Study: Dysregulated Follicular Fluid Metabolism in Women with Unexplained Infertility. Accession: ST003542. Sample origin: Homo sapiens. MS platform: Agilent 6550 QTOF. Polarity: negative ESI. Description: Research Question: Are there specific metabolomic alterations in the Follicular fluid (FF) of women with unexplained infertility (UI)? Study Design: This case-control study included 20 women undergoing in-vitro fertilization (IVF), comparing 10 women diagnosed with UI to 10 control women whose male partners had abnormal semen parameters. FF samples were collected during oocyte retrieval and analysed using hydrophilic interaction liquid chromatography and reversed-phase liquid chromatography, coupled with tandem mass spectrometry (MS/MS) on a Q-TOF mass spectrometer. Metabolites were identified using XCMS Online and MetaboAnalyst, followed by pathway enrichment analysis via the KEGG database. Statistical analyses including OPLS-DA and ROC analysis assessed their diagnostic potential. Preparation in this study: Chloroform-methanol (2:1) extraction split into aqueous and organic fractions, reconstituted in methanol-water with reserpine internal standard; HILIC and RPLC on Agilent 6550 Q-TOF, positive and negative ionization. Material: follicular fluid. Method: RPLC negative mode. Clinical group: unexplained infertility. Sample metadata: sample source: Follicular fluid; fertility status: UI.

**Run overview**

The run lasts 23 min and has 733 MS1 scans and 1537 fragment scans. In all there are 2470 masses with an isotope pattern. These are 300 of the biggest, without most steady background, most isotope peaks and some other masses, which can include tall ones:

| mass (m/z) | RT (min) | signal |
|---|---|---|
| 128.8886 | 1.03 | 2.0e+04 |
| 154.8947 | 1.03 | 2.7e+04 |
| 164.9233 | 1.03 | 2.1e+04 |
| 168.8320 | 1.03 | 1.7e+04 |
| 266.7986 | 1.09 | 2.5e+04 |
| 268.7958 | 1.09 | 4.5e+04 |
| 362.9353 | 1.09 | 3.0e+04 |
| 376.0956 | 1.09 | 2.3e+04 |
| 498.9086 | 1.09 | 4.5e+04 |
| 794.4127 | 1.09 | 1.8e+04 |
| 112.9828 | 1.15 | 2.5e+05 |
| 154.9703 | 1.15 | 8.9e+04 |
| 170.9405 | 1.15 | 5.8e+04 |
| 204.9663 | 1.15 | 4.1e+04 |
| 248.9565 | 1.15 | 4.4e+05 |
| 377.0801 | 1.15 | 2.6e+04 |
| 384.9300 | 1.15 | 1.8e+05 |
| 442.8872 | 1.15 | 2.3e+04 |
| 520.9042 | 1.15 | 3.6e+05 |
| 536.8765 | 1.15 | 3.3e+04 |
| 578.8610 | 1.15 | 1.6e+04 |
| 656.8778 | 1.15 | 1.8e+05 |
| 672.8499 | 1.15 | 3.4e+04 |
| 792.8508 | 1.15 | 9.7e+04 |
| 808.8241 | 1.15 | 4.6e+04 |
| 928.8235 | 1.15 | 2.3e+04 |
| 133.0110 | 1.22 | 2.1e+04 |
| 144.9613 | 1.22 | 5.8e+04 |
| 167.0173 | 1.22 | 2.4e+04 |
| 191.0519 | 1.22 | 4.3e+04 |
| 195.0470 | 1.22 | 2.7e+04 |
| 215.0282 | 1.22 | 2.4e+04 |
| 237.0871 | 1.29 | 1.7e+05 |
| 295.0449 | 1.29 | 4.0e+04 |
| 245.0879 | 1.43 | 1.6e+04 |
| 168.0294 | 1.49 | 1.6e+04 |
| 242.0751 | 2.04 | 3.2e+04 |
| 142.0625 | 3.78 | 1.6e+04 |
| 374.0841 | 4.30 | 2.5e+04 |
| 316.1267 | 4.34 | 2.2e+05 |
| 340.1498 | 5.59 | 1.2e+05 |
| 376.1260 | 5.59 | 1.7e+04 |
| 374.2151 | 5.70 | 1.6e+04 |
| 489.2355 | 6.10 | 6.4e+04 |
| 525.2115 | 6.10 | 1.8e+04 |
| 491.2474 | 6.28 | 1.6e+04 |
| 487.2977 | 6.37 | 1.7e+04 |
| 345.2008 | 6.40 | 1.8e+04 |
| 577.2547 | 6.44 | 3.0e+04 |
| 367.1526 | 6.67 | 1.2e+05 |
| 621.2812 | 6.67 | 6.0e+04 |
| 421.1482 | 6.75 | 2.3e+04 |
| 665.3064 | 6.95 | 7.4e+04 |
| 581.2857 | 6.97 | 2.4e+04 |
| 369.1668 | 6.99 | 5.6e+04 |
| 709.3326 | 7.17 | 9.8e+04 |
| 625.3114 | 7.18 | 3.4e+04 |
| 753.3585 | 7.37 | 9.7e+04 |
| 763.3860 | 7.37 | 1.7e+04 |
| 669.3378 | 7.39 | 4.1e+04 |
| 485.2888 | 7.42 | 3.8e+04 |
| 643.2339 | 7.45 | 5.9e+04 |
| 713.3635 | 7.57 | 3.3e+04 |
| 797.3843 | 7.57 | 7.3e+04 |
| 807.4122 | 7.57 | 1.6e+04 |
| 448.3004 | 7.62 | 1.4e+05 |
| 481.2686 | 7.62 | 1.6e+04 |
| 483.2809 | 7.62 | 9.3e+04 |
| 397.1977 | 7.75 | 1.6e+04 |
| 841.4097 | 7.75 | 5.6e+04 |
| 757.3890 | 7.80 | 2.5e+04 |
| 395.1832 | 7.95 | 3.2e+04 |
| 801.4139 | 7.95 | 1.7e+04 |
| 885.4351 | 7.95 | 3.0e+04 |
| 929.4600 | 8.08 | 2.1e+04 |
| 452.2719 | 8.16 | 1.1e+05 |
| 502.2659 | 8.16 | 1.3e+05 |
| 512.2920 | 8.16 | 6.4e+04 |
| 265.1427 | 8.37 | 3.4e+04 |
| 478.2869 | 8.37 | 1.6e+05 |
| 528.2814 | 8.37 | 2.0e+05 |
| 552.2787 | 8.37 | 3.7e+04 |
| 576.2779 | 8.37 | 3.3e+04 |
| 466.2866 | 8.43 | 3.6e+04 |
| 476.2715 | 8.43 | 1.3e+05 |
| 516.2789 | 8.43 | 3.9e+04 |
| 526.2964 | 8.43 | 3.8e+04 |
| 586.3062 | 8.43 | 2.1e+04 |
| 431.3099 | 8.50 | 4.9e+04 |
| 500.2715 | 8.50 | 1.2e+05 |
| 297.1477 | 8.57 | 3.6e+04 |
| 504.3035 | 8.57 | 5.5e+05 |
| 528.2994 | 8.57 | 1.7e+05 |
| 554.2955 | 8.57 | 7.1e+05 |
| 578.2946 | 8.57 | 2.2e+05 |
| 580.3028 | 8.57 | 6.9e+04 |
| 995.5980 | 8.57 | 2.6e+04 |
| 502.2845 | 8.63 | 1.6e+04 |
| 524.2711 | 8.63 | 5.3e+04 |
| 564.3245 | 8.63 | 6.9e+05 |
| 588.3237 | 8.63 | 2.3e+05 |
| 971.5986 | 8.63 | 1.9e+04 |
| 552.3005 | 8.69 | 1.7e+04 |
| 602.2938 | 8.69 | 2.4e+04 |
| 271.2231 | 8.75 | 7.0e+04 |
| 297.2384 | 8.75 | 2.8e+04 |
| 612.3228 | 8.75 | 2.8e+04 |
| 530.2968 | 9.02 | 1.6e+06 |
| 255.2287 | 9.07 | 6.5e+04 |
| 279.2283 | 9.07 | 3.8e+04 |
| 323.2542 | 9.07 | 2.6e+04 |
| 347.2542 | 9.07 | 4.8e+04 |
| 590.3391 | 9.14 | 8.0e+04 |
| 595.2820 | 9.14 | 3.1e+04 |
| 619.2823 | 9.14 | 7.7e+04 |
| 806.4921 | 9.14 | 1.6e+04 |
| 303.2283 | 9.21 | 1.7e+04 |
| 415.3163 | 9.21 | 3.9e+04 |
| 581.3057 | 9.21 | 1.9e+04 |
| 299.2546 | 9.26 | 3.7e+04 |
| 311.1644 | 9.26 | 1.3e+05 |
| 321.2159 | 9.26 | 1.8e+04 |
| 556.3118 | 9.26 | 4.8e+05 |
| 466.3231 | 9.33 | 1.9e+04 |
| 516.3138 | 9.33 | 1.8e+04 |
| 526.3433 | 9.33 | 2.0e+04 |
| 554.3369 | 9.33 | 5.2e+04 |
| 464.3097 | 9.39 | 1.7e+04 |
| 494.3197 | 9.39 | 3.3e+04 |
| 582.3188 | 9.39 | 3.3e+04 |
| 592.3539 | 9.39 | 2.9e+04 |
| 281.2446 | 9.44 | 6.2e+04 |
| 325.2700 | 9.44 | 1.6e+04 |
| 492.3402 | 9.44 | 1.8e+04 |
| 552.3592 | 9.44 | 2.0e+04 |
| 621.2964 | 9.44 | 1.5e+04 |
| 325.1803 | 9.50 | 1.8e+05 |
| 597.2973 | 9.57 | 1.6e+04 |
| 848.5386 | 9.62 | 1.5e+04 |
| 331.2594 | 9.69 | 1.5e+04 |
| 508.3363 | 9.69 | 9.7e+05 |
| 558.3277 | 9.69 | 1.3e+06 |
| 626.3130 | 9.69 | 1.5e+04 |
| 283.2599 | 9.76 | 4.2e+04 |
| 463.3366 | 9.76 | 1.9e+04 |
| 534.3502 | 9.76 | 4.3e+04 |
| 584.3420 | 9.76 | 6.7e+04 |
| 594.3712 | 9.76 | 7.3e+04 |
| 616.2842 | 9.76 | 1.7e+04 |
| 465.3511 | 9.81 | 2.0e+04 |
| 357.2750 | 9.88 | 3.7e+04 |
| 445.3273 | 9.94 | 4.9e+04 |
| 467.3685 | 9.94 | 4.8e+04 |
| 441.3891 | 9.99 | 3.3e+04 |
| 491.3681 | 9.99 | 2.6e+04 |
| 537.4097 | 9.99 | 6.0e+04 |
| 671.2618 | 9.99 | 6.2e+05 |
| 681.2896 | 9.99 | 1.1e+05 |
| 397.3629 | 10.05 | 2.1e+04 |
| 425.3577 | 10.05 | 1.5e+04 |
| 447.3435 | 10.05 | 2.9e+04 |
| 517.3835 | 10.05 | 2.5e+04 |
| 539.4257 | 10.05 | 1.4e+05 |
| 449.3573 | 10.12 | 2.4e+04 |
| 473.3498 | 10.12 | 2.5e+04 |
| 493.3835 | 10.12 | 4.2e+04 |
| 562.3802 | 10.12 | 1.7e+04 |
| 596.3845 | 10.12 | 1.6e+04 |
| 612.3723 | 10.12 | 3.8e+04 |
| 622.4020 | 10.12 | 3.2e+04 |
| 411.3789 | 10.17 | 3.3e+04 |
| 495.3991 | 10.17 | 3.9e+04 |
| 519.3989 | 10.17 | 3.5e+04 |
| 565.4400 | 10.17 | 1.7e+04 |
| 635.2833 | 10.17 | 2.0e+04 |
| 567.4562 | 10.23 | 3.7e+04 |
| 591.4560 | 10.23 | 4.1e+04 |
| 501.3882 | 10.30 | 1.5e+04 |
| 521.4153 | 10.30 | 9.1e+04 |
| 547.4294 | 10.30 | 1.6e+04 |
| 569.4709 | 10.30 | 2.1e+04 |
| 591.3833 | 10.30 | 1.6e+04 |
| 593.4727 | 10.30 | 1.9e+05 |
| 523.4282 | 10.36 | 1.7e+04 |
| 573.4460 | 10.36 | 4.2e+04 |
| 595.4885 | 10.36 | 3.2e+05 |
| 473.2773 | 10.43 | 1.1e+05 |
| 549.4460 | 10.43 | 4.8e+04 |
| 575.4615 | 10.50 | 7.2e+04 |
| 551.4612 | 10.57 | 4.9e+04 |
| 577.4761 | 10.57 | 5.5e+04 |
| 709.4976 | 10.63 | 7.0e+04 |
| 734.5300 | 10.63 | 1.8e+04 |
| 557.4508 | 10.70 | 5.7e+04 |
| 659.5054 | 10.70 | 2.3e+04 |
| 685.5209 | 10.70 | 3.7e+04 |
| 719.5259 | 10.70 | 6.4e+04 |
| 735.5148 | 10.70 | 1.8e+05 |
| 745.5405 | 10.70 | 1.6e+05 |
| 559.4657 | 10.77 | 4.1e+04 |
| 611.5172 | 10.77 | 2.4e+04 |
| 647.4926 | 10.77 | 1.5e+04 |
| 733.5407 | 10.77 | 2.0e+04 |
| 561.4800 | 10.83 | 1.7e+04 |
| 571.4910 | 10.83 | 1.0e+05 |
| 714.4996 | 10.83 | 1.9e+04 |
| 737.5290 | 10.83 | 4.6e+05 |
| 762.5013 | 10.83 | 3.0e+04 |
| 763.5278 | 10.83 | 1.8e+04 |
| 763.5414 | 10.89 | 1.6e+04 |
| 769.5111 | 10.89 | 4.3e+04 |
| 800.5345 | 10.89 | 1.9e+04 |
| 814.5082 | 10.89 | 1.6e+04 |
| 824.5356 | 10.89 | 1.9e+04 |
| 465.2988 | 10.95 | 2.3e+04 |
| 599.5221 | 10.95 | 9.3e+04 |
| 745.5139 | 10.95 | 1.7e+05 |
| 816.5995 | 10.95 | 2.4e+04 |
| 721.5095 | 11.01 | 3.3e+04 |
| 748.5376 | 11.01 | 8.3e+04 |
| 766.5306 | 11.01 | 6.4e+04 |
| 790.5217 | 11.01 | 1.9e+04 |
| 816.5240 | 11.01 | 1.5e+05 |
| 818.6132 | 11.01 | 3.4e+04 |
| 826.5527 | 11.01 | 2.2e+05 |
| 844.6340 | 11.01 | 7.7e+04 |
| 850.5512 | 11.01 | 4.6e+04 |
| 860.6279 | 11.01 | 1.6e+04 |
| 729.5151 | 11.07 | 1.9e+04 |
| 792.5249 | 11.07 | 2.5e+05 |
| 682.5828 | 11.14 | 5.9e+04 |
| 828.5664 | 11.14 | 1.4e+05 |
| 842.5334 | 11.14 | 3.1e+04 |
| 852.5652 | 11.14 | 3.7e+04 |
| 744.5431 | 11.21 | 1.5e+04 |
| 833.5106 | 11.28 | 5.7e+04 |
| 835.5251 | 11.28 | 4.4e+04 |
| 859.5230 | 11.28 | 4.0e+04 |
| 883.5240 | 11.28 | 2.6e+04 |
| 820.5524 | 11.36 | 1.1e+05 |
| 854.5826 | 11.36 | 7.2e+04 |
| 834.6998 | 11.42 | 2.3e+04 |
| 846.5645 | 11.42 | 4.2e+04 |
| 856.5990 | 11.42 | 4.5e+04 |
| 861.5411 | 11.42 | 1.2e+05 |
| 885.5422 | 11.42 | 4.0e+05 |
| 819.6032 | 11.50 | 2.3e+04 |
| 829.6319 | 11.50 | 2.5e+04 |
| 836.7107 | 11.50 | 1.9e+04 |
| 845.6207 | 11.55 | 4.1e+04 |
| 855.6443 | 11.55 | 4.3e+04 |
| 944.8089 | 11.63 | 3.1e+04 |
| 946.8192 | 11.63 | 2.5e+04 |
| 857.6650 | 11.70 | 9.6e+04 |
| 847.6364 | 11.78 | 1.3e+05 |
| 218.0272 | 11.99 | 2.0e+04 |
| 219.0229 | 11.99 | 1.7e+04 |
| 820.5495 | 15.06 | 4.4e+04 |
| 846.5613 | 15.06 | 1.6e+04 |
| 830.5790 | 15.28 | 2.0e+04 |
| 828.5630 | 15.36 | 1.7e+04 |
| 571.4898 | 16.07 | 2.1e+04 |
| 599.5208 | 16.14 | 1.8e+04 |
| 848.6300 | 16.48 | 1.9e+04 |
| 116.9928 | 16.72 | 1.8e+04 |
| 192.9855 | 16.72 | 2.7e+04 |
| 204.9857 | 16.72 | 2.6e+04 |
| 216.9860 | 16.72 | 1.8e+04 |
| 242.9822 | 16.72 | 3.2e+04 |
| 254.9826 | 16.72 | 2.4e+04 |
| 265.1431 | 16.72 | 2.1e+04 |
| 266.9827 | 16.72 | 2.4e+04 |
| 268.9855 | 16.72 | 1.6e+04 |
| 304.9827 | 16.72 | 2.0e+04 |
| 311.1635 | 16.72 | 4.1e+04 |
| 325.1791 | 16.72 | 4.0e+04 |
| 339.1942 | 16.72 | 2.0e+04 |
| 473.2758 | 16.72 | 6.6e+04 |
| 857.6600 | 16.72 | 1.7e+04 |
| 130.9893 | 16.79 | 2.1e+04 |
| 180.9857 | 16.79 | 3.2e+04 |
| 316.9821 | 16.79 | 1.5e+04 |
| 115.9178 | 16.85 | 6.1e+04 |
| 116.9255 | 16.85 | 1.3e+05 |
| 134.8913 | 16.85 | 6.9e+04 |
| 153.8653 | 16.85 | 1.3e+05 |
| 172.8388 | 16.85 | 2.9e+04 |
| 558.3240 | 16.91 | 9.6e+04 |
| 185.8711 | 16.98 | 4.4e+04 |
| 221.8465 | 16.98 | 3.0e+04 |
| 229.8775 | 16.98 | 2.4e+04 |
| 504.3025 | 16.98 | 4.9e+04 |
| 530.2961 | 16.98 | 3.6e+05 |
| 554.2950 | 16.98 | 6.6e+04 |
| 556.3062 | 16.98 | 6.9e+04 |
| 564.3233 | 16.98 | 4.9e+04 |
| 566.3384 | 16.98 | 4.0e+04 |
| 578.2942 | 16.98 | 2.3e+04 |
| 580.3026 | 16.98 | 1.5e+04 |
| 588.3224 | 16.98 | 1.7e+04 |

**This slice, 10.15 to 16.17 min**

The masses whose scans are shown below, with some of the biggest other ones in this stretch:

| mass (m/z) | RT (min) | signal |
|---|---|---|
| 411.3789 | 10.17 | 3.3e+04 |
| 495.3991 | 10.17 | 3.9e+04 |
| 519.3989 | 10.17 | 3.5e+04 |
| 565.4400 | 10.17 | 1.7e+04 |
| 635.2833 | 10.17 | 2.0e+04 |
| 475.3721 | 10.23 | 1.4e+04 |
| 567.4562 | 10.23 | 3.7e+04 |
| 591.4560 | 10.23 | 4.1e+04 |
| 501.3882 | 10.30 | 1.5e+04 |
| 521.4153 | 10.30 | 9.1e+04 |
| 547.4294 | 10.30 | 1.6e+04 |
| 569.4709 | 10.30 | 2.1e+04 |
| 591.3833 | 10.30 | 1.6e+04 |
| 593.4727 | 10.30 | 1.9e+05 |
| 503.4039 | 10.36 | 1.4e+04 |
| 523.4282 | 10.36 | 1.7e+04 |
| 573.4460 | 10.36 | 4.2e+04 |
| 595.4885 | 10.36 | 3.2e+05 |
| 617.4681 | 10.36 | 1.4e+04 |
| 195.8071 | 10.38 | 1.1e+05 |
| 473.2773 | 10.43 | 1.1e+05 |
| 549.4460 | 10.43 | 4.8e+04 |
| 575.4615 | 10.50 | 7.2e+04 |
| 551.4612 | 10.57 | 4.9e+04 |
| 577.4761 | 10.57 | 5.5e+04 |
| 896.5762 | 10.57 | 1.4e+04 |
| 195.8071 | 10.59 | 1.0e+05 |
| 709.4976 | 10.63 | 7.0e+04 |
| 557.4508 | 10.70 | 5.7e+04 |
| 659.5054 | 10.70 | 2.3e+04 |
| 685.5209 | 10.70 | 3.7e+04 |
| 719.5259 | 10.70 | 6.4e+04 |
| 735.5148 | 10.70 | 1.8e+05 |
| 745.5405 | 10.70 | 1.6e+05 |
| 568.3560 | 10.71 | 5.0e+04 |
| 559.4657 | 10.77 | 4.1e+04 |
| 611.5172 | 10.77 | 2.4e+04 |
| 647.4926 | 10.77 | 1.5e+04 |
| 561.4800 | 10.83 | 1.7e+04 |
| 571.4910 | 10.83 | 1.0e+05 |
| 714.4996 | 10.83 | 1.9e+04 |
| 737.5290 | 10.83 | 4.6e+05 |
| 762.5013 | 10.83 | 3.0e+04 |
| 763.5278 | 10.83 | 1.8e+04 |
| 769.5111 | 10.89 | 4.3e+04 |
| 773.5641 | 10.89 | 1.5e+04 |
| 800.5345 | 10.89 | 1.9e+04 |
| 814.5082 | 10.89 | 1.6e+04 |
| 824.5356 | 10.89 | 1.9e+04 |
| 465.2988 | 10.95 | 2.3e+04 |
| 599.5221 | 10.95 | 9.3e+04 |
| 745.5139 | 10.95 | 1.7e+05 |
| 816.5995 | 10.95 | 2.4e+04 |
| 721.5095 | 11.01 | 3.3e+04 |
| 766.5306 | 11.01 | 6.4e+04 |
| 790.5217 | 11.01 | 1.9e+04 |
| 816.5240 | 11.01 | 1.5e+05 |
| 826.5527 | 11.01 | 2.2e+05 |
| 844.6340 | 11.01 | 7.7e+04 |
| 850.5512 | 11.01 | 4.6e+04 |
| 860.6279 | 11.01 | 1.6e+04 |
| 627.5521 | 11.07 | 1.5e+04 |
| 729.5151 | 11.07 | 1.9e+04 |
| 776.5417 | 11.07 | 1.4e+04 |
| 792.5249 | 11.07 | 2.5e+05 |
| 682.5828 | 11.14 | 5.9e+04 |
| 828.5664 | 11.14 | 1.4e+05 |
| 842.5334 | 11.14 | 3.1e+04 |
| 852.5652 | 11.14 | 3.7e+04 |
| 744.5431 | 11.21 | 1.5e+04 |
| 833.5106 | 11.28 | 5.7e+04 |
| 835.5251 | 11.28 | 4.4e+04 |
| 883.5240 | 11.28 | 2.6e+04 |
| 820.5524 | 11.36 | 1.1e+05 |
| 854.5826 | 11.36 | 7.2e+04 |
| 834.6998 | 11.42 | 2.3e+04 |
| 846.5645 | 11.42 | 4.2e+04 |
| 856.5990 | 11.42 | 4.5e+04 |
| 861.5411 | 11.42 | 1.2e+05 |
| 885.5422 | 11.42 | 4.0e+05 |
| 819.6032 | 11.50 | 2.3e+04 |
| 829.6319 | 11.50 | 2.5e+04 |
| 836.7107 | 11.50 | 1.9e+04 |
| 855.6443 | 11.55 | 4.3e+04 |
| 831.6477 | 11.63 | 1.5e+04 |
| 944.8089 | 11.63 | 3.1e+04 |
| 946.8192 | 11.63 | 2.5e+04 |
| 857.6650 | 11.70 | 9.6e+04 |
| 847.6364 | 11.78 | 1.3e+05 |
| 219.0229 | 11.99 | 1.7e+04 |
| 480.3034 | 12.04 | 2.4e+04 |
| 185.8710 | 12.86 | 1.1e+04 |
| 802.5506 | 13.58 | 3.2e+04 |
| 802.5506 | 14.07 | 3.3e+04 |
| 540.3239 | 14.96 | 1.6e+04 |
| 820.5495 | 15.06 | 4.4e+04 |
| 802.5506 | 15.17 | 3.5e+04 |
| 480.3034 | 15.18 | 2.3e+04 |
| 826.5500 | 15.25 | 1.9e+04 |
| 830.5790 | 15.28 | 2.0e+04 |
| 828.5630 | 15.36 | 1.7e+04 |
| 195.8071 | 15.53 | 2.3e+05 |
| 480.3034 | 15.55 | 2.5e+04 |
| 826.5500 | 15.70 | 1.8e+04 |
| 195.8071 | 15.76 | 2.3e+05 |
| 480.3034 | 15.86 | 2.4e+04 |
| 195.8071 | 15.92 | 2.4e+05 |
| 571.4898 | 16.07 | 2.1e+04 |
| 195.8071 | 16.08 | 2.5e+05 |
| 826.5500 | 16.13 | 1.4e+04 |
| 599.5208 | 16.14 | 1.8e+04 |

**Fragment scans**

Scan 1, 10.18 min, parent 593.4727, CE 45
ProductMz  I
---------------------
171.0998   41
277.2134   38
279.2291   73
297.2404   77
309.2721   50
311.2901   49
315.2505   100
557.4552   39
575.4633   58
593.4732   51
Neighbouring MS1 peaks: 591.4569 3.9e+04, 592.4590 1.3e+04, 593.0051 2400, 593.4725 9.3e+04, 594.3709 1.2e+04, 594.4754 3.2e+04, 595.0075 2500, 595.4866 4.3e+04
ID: Ion formula C36H65O6-; adduct and structure open. This scan alone may not settle the call.

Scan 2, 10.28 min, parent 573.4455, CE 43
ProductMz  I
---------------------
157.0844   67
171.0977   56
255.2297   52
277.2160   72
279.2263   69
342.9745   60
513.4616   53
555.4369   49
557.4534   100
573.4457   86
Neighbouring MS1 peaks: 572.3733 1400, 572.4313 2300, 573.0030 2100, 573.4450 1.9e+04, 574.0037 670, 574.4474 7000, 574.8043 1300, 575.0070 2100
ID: Ion formula probably C36H61O5-. This scan alone may not settle the call. Much of the strong signal is not assigned to this ion.

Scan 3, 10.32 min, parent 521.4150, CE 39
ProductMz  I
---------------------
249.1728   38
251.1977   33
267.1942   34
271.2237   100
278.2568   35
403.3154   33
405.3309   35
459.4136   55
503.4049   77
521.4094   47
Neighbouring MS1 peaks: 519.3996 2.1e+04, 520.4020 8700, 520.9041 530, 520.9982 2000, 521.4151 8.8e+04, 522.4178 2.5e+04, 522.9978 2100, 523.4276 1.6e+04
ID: Mass differences fit H2O to 503.4049.

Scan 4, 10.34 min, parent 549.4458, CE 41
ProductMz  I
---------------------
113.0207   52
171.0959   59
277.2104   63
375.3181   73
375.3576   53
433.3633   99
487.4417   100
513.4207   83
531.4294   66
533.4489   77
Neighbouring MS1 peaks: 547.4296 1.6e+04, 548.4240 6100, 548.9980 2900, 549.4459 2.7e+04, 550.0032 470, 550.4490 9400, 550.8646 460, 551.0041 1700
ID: Ranked ion formulas (unconfirmed): C29H61N2O7- 0.10.

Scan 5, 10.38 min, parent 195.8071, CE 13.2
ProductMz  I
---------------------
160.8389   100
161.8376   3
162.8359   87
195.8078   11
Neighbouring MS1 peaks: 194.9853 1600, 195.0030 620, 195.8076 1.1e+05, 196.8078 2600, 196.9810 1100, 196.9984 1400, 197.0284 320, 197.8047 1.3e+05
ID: Likely inorganic or metal-containing ion.

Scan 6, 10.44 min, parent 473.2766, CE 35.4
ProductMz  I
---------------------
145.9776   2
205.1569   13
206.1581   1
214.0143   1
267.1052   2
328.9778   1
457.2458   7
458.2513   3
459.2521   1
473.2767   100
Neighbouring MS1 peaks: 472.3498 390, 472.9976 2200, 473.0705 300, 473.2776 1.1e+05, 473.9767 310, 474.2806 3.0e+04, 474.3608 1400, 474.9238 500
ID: Ion C28H42O4P-, likely [M-H]- of C28H43O4P; structure open. This scan alone may not settle the call.
Chance of each structure for C28H43O4P [M-H]-:
- 0.35 bis(2,4-ditert-butylphenyl) hydrogen phosphate, CC(C)(C)c1ccc(OP(=O)(O)Oc2ccc(C(C)(C)C)cc2C(C)(C)C)c(C(C)(C)C)c1
- 0.09 bis(3,5-ditert-butyl-4-hydroxyphenyl)phosphinic acid, CC(C)(C)c1cc(P(=O)(O)c2cc(C(C)(C)C)c(O)c(C(C)(C)C)c2)cc(C(C)(C)C)c1O
- 0.04 bis(3,5-ditert-butylphenyl) hydrogen phosphate, CC(C)(C)c1cc(OP(=O)(O)Oc2cc(C(C)(C)C)cc(C(C)(C)C)c2)cc(C(C)(C)C)c1
- 0.52 other
Fragment ions:
- 205.1569 C14H21O-
- 457.2458 C27H38O4P-
- 473.2767 C28H42O4P- (precursor)

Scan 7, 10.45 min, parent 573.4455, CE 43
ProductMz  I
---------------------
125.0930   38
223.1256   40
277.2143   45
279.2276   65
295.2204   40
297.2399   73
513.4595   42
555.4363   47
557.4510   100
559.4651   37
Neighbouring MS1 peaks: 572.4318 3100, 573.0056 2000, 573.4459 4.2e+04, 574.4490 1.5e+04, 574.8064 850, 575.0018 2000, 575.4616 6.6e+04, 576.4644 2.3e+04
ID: Ion formula probably C36H61O5-. This scan alone may not settle the call. Much of the strong signal is not assigned to this ion.

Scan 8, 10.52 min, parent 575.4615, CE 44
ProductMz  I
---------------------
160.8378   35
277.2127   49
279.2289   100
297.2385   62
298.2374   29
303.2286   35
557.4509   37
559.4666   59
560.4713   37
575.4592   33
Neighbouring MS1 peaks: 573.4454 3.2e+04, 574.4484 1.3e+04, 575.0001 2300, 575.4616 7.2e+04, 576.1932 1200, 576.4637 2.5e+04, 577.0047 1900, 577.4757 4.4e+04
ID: Ion formula C36H63O5-; adduct and structure open. This scan alone may not settle the call. Much of the strong signal is not assigned to this ion.

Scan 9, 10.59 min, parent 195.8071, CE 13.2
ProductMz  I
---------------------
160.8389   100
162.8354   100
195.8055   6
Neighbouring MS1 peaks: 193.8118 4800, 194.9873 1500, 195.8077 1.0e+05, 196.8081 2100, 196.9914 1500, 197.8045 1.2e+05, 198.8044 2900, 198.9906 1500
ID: Likely inorganic or metal-containing ion.

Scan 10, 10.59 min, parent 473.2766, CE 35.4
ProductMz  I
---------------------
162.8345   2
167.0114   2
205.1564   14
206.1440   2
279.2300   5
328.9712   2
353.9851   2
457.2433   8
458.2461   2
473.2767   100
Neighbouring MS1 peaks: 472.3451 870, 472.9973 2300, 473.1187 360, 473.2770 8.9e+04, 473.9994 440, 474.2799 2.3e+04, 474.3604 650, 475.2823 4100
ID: Ion formula probably C28H42O4P-. This scan alone may not settle the call.

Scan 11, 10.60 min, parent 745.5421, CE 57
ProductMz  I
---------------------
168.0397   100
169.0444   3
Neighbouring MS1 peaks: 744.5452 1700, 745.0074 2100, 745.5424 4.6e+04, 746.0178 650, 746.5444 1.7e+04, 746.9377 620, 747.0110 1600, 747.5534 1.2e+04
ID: Ion formula probably C40H78N2O8P-. This ion alone may not settle the call.

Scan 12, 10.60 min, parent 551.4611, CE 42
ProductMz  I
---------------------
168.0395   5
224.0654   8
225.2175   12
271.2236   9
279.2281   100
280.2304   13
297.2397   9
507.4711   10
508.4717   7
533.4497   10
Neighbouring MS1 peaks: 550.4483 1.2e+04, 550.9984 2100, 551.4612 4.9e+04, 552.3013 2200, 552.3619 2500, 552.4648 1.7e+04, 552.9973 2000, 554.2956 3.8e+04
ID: Ion formula probably C34H63O5-. This scan alone may not settle the call. Much of the strong signal is not assigned to this ion.

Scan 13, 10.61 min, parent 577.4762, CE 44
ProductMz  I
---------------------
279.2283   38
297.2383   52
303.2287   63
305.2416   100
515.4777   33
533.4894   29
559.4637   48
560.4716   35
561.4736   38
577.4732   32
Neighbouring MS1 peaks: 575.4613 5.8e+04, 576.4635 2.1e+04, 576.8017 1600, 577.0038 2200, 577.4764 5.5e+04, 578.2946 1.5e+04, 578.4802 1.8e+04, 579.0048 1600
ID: Ion formula probably C36H65O5-. This scan alone may not settle the call. Much of the strong signal is not assigned to this ion.

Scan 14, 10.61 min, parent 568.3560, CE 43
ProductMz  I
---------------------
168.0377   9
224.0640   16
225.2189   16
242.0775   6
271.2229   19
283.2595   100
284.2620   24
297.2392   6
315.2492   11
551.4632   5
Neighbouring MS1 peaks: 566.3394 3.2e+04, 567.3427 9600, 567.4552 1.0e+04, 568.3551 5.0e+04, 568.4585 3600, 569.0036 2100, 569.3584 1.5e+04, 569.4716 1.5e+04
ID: Ion formula probably C27H55NO9P-. The call may need more than this one scan. Much of the strong signal is not assigned to this ion.

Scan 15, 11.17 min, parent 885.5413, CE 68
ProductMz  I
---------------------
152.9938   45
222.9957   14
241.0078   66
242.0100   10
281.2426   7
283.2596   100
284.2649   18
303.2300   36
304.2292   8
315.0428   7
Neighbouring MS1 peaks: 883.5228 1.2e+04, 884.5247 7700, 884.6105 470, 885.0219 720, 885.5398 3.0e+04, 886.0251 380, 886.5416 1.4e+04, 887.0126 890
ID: PI 18:0_20:4, C47H83O13P, [M-H]-; phosphatidylinositol by its class-specific fragments.
Fragment ions:
- 152.9938 C3H6O5P-
- 303.2300 C20H31O2-

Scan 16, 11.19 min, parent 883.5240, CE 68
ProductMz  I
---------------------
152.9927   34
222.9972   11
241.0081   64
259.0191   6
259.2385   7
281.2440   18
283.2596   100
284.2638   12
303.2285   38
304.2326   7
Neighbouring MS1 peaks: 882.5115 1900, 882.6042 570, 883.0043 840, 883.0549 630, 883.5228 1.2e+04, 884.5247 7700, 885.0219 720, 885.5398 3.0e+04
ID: Level 3: PI 18:1_20:4 | C47H81O13P | [M-H]-.
Fragment ions:
- 259.0191 C6H12O9P-

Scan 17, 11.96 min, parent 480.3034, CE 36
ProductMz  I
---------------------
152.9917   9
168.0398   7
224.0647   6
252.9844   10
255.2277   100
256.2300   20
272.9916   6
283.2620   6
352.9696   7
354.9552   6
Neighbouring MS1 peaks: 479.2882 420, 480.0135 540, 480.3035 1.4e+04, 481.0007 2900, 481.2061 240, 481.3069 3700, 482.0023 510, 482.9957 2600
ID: Ion formula probably C23H47NO7P-. This scan alone may not settle the call. Much of the strong signal is not assigned to this ion.

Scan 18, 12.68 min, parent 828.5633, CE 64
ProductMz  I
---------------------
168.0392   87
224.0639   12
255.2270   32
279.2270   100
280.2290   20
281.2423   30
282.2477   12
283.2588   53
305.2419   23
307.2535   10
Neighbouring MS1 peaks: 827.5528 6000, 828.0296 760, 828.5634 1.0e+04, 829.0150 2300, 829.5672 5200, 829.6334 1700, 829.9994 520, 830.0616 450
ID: Ion formula probably C45H81NO10P-. The selected precursor is its M+2 isotope peak.

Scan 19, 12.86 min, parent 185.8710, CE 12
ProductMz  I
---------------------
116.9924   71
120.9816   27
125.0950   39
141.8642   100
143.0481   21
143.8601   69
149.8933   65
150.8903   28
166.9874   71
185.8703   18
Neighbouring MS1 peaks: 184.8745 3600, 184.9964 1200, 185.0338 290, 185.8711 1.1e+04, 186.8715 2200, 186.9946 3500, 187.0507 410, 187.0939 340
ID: Mass differences fit HCl to 149.8933, C2H2O to 143.8601.

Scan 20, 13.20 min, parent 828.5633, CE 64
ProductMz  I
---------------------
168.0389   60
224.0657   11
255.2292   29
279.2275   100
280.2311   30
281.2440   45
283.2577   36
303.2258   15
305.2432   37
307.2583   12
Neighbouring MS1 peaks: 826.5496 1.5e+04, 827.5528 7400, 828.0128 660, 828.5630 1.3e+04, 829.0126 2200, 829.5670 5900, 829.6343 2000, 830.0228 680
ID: Ion formula probably C45H81NO10P-. The selected precursor is its M+2 isotope peak.

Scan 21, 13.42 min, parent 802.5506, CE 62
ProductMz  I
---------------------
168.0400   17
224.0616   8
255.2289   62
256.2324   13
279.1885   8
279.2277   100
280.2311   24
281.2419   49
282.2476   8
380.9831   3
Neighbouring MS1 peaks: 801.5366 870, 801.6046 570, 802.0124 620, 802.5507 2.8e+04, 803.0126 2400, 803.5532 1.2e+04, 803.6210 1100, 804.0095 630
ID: Ion formula C43H81NO10P-; adduct and structure open. This scan alone may not settle the call. Much of the strong signal is not assigned to this ion.

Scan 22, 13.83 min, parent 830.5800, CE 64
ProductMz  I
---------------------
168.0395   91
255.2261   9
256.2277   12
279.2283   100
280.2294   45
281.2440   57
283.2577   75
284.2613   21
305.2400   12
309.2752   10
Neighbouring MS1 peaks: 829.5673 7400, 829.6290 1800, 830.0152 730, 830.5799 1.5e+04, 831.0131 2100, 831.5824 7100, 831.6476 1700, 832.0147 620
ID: Ion formula probably C45H85NO10P-. This scan alone may not settle the call.

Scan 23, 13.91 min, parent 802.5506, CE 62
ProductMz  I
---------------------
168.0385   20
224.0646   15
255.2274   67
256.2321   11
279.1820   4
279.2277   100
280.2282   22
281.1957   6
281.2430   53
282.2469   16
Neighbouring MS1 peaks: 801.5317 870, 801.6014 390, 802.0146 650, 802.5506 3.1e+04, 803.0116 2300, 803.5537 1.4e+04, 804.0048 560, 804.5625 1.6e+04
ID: Ion formula C43H81NO10P-; adduct and structure open. This scan alone may not settle the call. Much of the strong signal is not assigned to this ion.

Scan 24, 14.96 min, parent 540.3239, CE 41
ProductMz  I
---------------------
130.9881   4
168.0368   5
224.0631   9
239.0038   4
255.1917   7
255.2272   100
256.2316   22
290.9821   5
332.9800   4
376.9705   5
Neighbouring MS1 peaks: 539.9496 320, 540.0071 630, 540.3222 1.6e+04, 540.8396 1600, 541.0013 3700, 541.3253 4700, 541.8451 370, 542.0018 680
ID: Ion formula probably C25H51NO9P-.

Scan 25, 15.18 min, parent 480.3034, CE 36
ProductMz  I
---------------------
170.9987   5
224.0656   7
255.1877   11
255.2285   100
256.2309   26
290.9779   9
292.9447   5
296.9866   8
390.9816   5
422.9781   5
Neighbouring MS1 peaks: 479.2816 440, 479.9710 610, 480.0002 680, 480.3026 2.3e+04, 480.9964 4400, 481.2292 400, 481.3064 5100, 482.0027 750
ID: Ion C25H42N3O6-, likely [M-H]- of C25H43N3O6; structure open.
Chance of each structure for C25H43N3O6 [M-H]-:
- 0.44 P-Ara-C, CCCCCCCCCCCCCCCC(=O)OCC1OC(n2ccc(N)nc2=O)C(O)C1O
- 0.07 CCCCCCCCCCCCCCCC(=O)OC1C(O)C(CO)OC1n1ccc(N)nc1=O
- 0.05 CCCCCCCCCCCCCCCC(=O)OC1C(CO)OC(n2ccc(N)nc2=O)C1O
- 0.44 other
Fragment ions:
- 224.0656 C9H10N3O4-

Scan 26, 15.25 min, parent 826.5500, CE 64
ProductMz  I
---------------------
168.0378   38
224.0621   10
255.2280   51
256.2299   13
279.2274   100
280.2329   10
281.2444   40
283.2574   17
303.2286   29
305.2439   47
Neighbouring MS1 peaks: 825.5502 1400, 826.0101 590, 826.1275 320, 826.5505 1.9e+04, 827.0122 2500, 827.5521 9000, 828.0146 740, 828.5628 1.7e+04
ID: Ion formula C45H81NO10P-; adduct and structure open.

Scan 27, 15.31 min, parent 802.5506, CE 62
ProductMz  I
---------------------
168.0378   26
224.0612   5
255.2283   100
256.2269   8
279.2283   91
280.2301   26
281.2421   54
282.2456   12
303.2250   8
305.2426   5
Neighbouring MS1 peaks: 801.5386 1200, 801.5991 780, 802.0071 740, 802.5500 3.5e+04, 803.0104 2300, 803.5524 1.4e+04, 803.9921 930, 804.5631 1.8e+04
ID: Ion formula C43H81NO10P-; adduct and structure open. This scan alone may not settle the call. Much of the strong signal is not assigned to this ion.

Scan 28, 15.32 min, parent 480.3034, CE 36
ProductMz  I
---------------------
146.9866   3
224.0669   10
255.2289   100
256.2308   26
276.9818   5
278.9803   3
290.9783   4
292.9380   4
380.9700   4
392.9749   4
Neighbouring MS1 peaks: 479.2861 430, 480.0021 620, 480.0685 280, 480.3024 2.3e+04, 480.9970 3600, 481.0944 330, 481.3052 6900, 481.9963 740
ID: Ion formula probably C23H47NO7P-. Much of the strong signal is not assigned to this ion.

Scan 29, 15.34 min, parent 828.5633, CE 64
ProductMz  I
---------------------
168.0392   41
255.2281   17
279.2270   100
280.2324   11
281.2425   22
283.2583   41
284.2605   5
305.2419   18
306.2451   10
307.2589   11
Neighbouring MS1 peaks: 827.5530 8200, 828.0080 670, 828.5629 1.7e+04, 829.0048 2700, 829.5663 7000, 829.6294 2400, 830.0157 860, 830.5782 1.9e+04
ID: Ion formula probably C45H81NO10P-. The selected precursor is its M+2 isotope peak.

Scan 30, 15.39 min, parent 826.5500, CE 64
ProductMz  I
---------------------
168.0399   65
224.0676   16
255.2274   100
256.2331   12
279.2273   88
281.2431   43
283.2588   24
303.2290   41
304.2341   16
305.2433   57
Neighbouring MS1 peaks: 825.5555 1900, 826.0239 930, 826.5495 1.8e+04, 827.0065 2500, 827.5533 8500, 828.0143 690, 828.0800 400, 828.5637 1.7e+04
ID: Ion formula C45H81NO10P-; adduct and structure open.

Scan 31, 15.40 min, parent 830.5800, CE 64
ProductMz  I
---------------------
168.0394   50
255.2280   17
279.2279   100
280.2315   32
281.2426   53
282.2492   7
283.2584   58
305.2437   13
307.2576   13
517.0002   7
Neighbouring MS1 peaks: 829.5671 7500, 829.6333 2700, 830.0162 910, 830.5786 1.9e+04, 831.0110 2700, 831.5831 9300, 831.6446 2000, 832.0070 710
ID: Ion formula probably C45H85NO10P-. This scan alone may not settle the call.

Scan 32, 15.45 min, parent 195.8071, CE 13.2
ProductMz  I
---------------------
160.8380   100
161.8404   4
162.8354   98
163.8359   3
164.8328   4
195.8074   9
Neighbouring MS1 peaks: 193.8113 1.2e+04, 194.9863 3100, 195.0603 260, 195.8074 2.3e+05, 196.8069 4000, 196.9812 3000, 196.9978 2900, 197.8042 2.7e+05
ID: Likely inorganic or metal-containing ion.

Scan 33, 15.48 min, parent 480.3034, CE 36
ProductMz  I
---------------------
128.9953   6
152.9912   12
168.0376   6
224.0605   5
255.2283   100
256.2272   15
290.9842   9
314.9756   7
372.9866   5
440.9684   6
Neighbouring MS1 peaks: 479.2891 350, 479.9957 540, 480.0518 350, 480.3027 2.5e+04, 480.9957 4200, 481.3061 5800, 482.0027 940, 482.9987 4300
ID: Ion C25H42N3O6-, likely [M-H]- of C25H43N3O6; structure open.
Chance of each structure for C25H43N3O6 [M-H]-:
- 0.44 P-Ara-C, CCCCCCCCCCCCCCCC(=O)OCC1OC(n2ccc(N)nc2=O)C(O)C1O
- 0.09 CCCCCCCCCCCCCCCC(=O)OC1C(O)C(CO)OC1n1ccc(N)nc1=O
- 0.06 CCCCCCCCCCCCCCCC(=O)OC1C(CO)OC(n2ccc(N)nc2=O)C1O
- 0.41 other
Fragment ions:
- 256.2272 C15H30NO2-

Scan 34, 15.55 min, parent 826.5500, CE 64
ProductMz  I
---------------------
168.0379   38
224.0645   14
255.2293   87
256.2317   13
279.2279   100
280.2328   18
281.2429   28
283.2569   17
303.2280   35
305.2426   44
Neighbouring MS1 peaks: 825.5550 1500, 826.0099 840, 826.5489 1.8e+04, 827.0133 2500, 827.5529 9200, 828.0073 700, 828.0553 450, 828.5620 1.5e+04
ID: Ion formula C45H81NO10P-; adduct and structure open. Much of the strong signal is not assigned to this ion.

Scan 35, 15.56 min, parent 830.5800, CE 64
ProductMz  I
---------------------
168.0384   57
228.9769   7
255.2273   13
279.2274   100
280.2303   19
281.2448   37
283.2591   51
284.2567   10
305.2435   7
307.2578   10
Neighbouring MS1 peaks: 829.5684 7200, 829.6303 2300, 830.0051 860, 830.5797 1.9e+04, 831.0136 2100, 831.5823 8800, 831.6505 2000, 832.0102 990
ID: Ion formula probably C45H85NO10P-. This scan alone may not settle the call.

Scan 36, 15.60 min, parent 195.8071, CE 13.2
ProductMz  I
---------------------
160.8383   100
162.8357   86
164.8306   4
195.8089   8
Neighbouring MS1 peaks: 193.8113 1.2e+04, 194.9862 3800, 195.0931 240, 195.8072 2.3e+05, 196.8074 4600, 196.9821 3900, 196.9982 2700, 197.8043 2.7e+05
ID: Likely inorganic or metal-containing ion.

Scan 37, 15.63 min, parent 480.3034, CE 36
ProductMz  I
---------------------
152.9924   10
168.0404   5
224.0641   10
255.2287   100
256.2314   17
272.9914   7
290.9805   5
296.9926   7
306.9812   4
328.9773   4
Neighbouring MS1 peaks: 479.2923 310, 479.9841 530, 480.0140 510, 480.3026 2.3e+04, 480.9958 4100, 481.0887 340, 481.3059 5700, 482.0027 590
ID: Ion formula probably C25H42N3O6-. This scan alone may not settle the call.
Chance of each structure for C25H43N3O6 [M-H]-:
- 0.24 P-Ara-C, CCCCCCCCCCCCCCCC(=O)OCC1OC(n2ccc(N)nc2=O)C(O)C1O
- 0.07 CCCCCCCCCCCCCCCC(=O)OC1C(CO)OC(n2ccc(N)nc2=O)C1O
- 0.05 CCCCCCCCCCCCCCCC(=O)OC1C(O)C(CO)OC1n1ccc(N)nc1=O
- 0.64 other

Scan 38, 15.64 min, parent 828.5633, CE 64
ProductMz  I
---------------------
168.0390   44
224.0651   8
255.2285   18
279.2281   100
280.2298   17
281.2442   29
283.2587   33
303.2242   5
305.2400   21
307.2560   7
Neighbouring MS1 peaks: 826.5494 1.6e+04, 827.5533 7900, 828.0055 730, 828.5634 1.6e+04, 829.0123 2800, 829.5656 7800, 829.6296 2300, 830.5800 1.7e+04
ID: Ion formula probably C45H81NO10P-. The selected precursor is its M+2 isotope peak.

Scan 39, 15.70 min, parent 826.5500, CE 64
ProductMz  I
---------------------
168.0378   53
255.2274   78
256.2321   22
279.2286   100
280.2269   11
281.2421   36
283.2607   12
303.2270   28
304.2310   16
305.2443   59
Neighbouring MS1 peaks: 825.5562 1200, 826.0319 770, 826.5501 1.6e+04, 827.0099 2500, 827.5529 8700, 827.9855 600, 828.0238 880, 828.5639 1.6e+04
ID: Ion formula C45H81NO10P-; adduct and structure open. Much of the strong signal is not assigned to this ion.

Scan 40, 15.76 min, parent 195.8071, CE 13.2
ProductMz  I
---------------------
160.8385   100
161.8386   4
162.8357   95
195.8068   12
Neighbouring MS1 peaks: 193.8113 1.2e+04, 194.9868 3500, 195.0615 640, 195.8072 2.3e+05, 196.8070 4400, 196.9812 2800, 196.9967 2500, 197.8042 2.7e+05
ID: Likely inorganic or metal-containing ion.

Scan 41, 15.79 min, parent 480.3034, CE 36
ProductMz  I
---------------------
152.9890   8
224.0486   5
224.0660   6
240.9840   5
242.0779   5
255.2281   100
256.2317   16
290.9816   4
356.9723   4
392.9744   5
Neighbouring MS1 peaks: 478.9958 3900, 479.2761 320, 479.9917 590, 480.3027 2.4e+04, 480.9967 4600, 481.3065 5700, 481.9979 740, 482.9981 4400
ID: Ion C25H42N3O6-, likely [M-H]- of C25H43N3O6; structure open.
Chance of each structure for C25H43N3O6 [M-H]-:
- 0.48 P-Ara-C, CCCCCCCCCCCCCCCC(=O)OCC1OC(n2ccc(N)nc2=O)C(O)C1O
- 0.08 CCCCCCCCCCCCCCCC(=O)OC1C(O)C(CO)OC1n1ccc(N)nc1=O
- 0.44 other
Fragment ions:
- 224.0660 C9H10N3O4-

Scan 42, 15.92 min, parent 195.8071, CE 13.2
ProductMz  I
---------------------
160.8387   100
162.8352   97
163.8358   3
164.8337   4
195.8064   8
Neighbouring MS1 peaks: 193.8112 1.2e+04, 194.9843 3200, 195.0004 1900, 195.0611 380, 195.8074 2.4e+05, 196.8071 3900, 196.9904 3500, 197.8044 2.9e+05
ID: Likely inorganic or metal-containing ion.

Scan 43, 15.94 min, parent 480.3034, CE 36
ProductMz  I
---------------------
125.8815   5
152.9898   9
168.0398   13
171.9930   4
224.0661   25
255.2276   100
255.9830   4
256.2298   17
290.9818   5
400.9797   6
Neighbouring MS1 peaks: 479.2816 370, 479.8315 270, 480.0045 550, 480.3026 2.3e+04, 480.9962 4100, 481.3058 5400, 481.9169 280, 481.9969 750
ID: Ion formula probably C23H47NO7P-. Much of the strong signal is not assigned to this ion.

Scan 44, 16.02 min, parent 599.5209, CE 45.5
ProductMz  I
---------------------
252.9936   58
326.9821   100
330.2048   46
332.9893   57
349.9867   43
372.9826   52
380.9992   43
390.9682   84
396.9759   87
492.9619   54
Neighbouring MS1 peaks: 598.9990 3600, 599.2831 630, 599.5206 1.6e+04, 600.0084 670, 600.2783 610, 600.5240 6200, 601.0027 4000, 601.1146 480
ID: Ion formula probably C36H71O6-. Much of the strong signal is not assigned to this ion.

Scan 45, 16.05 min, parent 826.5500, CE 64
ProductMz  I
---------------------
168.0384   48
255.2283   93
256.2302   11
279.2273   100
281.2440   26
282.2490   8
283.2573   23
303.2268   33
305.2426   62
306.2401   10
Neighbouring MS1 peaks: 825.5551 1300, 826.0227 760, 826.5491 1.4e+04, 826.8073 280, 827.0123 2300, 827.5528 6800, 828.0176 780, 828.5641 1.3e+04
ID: Ion formula C45H81NO10P-; adduct and structure open.

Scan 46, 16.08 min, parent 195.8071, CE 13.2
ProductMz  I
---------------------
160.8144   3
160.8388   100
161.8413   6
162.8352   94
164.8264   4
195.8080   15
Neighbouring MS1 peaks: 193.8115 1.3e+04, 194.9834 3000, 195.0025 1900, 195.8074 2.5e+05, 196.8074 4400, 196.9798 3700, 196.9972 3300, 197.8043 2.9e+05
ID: Likely inorganic or metal-containing ion.

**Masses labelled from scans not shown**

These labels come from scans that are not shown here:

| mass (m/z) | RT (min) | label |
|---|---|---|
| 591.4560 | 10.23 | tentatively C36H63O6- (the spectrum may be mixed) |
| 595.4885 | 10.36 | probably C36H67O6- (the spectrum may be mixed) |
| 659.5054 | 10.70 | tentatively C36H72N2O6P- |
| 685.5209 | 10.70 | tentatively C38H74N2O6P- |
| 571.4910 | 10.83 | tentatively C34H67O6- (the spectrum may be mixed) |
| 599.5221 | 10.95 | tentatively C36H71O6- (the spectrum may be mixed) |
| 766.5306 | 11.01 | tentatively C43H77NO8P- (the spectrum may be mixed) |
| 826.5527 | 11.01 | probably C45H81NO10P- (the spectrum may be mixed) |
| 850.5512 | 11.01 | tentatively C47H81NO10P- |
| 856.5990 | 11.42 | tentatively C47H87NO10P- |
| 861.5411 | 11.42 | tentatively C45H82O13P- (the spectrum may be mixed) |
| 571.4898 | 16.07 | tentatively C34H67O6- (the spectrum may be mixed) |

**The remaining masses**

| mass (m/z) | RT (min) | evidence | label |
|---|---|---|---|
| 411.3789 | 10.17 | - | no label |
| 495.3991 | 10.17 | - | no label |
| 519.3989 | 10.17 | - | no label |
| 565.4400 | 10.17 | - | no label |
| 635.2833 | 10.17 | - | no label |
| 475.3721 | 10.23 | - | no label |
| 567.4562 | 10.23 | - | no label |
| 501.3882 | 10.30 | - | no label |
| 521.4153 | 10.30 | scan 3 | no label |
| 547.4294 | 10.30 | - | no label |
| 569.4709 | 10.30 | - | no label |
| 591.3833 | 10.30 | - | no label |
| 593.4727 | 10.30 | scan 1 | probably C36H65O6- |
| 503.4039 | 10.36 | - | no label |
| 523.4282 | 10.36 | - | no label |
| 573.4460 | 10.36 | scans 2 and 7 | tentatively C36H61O5- (the spectrum may be mixed) |
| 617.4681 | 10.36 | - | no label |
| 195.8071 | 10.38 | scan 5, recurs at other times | probably an inorganic or metal-containing ion (perhaps background, or a peak's tail) |
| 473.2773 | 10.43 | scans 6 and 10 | probably C28H43O4P [M-H]- |
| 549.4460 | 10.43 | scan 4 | no label |
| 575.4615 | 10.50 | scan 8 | probably C36H63O5- (the spectrum may be mixed) |
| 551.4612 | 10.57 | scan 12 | tentatively C34H63O5- (the spectrum may be mixed) |
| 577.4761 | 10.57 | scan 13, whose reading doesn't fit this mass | no label |
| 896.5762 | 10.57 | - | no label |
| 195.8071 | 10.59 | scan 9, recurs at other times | probably an inorganic or metal-containing ion (perhaps background, or a peak's tail) |
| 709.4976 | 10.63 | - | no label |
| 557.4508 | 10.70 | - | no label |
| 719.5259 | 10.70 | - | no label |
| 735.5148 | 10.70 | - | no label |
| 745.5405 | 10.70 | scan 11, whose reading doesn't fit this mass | no label |
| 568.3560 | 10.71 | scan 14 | tentatively C27H55NO9P- (the spectrum may be mixed) |
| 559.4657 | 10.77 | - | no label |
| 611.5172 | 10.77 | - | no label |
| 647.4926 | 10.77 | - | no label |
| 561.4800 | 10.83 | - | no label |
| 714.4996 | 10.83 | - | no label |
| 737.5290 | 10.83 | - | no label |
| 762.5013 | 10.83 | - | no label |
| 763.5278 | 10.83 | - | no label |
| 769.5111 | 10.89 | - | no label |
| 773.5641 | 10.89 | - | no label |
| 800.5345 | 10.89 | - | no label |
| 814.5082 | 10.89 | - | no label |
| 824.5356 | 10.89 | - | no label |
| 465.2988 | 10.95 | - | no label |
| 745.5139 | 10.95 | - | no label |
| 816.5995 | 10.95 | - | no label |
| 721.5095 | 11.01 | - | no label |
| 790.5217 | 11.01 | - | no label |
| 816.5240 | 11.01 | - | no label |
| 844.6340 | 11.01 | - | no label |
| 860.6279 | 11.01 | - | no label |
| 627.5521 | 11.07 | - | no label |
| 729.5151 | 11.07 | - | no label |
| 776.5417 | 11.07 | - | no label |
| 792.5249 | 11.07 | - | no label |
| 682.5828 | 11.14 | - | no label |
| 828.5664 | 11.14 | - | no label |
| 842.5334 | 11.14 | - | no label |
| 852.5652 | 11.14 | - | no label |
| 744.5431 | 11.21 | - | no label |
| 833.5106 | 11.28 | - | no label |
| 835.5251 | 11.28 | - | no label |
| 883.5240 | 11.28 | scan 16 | PI 18:1_20:4, C47H81O13P [M-H]- |
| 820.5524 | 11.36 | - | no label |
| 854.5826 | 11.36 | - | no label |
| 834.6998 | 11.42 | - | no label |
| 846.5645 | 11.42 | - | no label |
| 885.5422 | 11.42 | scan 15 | PI 18:0_20:4, C47H83O13P [M-H]- |
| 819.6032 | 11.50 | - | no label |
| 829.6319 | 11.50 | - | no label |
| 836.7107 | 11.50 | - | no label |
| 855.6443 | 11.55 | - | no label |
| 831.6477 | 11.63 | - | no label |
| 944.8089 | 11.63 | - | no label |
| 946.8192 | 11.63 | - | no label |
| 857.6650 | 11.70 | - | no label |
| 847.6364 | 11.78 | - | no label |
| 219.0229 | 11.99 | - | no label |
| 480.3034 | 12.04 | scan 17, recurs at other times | tentatively C23H47NO7P- (the spectrum may be mixed) (perhaps background, or a peak's tail) |
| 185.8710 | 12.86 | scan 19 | no label |
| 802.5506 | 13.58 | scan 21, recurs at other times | probably C43H81NO10P- (the spectrum may be mixed) (perhaps background, or a peak's tail) |
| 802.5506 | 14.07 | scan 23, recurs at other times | probably C43H81NO10P- (the spectrum may be mixed) (perhaps background, or a peak's tail) |
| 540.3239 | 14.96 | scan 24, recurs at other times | tentatively C25H51NO9P- (perhaps background, or a peak's tail) |
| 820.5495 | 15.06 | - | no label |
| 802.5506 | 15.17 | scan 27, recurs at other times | probably C43H81NO10P- (the spectrum may be mixed) (perhaps background, or a peak's tail) |
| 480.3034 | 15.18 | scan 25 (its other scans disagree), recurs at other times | probably C25H43N3O6 [M-H]- (perhaps background, or a peak's tail) |
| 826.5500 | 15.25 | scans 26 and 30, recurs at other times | probably C45H81NO10P- (perhaps background, or a peak's tail) |
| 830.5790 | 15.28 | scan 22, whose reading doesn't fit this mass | no label |
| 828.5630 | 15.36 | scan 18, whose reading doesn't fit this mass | no label |
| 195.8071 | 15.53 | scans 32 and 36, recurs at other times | probably an inorganic or metal-containing ion (perhaps background, or a peak's tail) |
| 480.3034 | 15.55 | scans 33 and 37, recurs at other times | probably C25H43N3O6 [M-H]- (perhaps background, or a peak's tail) |
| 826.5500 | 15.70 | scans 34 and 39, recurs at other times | probably C45H81NO10P- (the spectrum may be mixed) (perhaps background, or a peak's tail) |
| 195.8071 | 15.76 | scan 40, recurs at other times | probably an inorganic or metal-containing ion (perhaps background, or a peak's tail) |
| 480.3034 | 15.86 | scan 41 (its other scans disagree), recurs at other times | probably C25H43N3O6 [M-H]- (perhaps background, or a peak's tail) |
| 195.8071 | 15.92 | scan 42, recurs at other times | probably an inorganic or metal-containing ion (perhaps background, or a peak's tail) |
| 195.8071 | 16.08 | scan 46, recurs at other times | probably an inorganic or metal-containing ion (perhaps background, or a peak's tail) |
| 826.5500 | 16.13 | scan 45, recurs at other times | probably C45H81NO10P- (perhaps background, or a peak's tail) |
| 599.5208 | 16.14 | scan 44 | tentatively C36H71O6- (the spectrum may be mixed) |